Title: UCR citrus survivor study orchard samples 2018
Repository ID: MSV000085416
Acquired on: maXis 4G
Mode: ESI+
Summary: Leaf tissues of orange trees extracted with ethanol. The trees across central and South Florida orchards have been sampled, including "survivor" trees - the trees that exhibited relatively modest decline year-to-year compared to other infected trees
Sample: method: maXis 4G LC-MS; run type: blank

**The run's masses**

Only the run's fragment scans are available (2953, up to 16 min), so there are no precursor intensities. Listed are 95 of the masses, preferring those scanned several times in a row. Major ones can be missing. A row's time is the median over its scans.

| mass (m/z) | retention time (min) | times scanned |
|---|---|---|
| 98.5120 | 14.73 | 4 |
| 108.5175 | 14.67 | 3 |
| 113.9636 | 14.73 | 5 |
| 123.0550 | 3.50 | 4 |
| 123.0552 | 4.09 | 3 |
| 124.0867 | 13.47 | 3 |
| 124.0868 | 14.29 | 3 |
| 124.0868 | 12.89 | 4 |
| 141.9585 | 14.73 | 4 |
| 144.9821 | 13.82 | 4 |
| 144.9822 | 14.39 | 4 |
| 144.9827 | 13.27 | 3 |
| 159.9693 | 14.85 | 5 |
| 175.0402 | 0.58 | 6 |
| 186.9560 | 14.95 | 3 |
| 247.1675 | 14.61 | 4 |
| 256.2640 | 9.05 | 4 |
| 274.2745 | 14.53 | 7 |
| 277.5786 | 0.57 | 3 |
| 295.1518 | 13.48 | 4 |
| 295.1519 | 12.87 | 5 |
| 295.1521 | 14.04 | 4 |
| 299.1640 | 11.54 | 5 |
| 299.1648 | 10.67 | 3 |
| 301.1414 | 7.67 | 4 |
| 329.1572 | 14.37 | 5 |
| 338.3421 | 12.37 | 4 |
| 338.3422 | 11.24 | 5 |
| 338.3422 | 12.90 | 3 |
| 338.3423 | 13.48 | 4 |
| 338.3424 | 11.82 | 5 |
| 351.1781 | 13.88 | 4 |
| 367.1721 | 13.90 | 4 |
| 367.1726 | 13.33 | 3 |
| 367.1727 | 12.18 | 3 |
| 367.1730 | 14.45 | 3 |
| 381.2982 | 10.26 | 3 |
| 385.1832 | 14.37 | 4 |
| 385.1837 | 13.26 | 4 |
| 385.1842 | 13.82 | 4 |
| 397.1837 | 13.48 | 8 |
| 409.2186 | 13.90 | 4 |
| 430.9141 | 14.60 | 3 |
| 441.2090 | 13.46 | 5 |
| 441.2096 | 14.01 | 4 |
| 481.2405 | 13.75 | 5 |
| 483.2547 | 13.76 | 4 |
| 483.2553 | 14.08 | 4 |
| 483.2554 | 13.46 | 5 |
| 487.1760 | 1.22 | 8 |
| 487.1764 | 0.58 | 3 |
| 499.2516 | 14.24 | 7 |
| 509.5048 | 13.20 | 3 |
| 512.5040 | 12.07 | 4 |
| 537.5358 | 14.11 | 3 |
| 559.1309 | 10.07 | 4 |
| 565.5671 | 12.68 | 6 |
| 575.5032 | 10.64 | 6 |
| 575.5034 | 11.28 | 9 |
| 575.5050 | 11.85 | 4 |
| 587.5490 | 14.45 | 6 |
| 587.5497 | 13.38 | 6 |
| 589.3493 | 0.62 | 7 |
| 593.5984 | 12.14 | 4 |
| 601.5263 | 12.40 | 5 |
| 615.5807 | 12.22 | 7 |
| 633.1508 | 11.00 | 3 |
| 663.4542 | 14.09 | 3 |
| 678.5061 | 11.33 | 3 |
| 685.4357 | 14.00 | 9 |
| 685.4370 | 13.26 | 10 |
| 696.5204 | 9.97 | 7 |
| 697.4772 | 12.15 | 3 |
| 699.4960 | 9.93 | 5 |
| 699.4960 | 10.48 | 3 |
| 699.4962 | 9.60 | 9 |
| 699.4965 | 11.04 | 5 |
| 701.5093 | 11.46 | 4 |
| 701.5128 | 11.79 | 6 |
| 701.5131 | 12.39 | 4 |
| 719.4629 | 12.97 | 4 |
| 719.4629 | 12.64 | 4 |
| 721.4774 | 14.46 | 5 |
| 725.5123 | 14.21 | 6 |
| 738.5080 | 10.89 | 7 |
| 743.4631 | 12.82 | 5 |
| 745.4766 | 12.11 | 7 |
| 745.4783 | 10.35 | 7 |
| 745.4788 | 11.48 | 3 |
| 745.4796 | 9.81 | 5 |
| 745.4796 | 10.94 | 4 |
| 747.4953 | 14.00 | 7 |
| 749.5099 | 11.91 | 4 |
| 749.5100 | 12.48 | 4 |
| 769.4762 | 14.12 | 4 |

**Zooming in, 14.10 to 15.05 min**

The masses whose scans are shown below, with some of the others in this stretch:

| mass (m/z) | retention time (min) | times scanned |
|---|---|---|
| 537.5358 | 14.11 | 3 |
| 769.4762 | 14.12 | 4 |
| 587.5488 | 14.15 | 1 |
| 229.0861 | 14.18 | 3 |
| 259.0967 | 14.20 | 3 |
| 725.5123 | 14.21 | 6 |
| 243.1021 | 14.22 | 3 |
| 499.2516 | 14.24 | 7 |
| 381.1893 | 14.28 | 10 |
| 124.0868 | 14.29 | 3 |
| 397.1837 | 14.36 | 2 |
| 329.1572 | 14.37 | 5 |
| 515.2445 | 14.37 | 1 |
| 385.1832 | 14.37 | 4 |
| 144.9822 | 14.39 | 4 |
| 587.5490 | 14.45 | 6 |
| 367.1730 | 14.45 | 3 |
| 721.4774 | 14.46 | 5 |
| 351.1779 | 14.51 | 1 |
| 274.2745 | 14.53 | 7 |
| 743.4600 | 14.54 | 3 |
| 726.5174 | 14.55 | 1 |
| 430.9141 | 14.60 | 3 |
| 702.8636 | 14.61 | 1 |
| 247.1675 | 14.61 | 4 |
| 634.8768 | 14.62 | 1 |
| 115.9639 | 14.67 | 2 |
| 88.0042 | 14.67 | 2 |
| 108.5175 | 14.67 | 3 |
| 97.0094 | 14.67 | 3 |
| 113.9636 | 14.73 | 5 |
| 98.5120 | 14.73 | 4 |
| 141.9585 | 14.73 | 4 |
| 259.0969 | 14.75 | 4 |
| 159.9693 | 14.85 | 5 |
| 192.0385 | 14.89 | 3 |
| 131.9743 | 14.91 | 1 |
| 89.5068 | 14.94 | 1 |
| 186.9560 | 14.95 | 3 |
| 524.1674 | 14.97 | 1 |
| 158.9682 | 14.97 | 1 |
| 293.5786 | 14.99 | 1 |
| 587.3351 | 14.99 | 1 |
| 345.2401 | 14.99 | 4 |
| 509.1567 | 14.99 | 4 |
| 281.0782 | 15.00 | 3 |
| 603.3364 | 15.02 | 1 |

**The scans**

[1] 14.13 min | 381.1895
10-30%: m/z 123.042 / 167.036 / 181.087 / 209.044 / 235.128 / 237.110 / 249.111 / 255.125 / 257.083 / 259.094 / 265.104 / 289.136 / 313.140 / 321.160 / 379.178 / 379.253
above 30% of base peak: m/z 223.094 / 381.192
Best ion formula, uncertain: C20H29O7+. This scan alone may not settle the call. Much of the strong signal is not assigned to this ion.

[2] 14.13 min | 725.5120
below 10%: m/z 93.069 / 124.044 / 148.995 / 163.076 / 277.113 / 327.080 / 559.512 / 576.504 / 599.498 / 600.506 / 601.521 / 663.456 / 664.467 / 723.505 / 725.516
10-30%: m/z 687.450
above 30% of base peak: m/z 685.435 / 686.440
Best ion formula, uncertain: C41H74O8P+. This scan alone may not settle the call. Much of the strong signal is not assigned to this ion.

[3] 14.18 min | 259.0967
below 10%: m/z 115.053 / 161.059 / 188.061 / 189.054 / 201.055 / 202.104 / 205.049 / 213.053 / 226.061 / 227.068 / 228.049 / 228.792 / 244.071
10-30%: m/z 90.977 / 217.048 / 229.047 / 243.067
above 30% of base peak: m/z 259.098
No annotation.

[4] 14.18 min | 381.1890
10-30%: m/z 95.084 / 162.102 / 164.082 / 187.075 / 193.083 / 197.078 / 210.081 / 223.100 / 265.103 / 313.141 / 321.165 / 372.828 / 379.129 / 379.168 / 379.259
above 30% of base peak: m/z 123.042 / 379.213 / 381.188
Best ion formula, uncertain: C20H29O7+. This scan alone may not settle the call. Much of the strong signal is not assigned to this ion.

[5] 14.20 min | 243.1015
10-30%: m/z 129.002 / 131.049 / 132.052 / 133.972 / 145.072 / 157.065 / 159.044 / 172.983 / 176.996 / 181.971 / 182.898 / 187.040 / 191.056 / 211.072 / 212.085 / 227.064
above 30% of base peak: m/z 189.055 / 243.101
The ion is C15H15O3+.

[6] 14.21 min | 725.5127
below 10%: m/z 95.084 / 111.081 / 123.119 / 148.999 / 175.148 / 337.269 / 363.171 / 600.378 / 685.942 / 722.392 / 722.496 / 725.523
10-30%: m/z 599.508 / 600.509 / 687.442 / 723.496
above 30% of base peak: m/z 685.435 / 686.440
Best ion formula, uncertain: C41H74O8P+. This scan alone may not settle the call. Much of the strong signal is not assigned to this ion.

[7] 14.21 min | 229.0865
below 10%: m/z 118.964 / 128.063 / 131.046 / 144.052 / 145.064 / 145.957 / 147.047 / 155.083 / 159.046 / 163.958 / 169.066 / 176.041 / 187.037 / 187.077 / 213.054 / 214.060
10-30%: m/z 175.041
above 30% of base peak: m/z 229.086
Best ion formula, uncertain: C14H13O3+.

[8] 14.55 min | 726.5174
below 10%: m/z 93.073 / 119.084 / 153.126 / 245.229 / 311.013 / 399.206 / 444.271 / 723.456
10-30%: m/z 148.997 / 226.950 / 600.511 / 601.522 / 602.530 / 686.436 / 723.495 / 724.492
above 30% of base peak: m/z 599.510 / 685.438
No annotation.

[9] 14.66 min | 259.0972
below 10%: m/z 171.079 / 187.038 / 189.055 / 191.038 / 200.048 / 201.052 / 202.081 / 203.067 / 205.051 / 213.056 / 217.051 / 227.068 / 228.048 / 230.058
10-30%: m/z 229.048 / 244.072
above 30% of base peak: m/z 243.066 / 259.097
The ion is C15H15O4+. Estimated probability 1.00.
Fragment ions:
  189.055 C11H9O3+ loss of C4H6O
  200.048 C12H8O3+•
  229.048 C13H9O4+ loss of C2H6
  243.066 C14H11O4+ loss of CH4
  259.097 precursor
Chance of each structure for C15H14O4 [M+H]+:
  Xanthoxyletin, COc1c2c(cc3oc(=O)ccc13)OC(C)(C)C=C2, p=0.10
  Alloxanthoxyletin, COc1cc2oc(=O)ccc2c2c1C=CC(C)(C)O2, p=0.09
  Luvangetin, COc1c2c(cc3ccc(=O)oc13)C=CC(C)(C)O2, p=0.08
  not listed, p=0.73

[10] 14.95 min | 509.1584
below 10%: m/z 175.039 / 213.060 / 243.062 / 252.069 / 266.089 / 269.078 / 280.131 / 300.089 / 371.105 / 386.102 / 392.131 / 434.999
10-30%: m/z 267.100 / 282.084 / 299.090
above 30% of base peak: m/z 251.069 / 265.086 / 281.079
Ion C29H26NaO7+, likely [M+Na]+ of C29H26O7; structure open. This scan alone may not settle the call. Estimated probability 0.81.
Fragment ions:
  243.062 C12H12NaO4+
  265.086 C17H13O3+
  267.100 C15H16NaO3+
  269.078 C14H14NaO4+

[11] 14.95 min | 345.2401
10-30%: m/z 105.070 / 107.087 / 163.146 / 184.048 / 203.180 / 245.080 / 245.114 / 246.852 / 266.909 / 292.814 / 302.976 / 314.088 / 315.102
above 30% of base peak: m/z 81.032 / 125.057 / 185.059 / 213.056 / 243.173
Best ion formula, uncertain: C20H34NaO3+.

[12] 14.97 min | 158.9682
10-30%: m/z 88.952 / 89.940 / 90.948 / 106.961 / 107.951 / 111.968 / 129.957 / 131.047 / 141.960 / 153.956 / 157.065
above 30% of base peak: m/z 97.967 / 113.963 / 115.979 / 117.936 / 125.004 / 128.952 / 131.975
Reads as inorganic or metal-containing ion. Estimated probability 0.65.

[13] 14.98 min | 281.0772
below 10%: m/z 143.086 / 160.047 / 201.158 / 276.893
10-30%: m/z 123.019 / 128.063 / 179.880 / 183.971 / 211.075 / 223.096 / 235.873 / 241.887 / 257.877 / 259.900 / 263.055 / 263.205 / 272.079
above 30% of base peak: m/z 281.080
Best ion formula, uncertain: C15H14NaO4+. This scan alone may not settle the call.

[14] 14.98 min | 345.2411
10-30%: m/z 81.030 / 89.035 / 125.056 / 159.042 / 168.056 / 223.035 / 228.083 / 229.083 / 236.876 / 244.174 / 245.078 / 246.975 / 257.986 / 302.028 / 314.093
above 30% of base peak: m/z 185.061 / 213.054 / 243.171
Best ion formula, uncertain: C22H33O3+. This scan alone may not settle the call. Much of the strong signal is not assigned to this ion.

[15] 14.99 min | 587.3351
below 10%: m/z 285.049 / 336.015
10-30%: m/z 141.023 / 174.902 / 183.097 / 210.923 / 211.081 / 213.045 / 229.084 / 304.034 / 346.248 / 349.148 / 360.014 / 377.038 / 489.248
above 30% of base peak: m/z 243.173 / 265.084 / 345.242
Ion C35H48NaO6+, likely [M+Na]+ of C35H48O6; structure open. This scan alone may not settle the call. Estimated probability 0.82.
Fragment ions:
  229.084 C12H14NaO3+
  243.173 C17H23O+
  265.084 C15H14NaO3+
  304.034 C16H9NaO5+•
  345.242 C22H33O3+

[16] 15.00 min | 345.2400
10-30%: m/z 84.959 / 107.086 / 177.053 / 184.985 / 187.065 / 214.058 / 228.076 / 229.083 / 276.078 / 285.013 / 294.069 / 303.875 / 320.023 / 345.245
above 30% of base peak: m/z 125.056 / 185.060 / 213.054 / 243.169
Best ion formula, uncertain: C20H34NaO3+. Much of the strong signal is not assigned to this ion.

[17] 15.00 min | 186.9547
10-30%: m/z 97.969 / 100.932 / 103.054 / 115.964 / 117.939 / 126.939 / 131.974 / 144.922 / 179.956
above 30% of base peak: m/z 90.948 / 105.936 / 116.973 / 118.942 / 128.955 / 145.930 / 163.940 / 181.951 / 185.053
Reads as inorganic or metal-containing ion. Estimated probability 0.65.

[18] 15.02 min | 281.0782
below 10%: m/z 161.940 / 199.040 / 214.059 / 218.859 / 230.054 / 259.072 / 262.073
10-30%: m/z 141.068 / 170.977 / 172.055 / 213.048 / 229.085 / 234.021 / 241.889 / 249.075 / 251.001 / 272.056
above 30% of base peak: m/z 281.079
Best ion formula, uncertain: C15H14NaO4+.

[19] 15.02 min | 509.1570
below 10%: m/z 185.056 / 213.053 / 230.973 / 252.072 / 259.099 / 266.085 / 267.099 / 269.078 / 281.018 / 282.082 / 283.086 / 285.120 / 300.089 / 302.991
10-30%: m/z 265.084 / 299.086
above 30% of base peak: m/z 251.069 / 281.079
Ion C29H26NaO7+, likely [M+Na]+ of C29H26O7; structure open. This scan alone may not settle the call. Estimated probability 0.86.
Fragment ions:
  213.053 C11H10NaO3+
  265.084 C15H14NaO3+
  267.099 C15H16NaO3+
  269.078 C14H14NaO4+
  281.079 C15H14NaO4+

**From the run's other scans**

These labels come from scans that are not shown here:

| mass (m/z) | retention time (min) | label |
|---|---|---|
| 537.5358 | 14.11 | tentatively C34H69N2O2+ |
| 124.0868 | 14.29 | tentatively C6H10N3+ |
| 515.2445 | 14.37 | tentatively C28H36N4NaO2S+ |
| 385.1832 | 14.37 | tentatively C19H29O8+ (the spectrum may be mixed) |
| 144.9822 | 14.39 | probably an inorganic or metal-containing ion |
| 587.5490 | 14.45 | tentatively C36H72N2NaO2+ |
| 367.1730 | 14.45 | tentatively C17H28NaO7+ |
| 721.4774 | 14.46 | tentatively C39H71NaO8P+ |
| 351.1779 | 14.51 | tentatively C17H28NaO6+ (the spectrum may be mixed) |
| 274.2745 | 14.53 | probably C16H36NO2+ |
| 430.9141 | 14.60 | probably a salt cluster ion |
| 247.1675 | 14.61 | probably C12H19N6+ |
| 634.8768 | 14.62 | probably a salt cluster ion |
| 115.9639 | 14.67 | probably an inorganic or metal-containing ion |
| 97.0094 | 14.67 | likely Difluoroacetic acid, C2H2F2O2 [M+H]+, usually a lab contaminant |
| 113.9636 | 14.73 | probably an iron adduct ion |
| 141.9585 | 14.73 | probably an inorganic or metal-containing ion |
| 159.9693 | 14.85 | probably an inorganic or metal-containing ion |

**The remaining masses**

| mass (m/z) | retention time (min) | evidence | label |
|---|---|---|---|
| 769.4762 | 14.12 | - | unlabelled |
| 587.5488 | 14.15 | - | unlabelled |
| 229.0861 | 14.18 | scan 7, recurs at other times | tentatively C14H13O3+ (perhaps background, or a peak's tail) |
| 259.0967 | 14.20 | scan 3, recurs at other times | unlabelled (perhaps background, or a peak's tail) |
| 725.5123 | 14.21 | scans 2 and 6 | tentatively C41H74O8P+ (the spectrum may be mixed) |
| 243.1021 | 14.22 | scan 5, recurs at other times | probably C15H15O3+ (perhaps background, or a peak's tail) |
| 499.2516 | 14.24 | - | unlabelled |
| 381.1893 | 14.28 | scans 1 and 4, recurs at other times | tentatively C20H29O7+ (the spectrum may be mixed) (perhaps background, or a peak's tail) |
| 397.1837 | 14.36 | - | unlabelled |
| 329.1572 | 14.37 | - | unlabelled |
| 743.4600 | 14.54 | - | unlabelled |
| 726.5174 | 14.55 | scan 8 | unlabelled |
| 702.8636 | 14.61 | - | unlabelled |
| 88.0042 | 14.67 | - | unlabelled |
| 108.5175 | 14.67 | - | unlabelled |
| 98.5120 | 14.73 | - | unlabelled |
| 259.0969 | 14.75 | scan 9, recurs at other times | C15H15O4+ (perhaps background, or a peak's tail) |
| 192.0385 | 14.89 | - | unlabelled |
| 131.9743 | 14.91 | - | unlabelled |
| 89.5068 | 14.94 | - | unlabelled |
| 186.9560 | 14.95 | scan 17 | probably an inorganic or metal-containing ion |
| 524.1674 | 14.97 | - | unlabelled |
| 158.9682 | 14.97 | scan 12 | probably an inorganic or metal-containing ion |
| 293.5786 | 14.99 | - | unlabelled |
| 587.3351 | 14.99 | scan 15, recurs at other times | probably C35H48O6 [M+Na]+ (perhaps background, or a peak's tail) |
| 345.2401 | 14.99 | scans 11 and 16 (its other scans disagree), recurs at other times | tentatively C20H34NaO3+ (perhaps background, or a peak's tail) |
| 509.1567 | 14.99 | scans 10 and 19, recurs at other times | probably C29H26O7 [M+Na]+ (perhaps background, or a peak's tail) |
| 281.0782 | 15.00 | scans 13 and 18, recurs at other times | tentatively C15H14NaO4+ (perhaps background, or a peak's tail) |
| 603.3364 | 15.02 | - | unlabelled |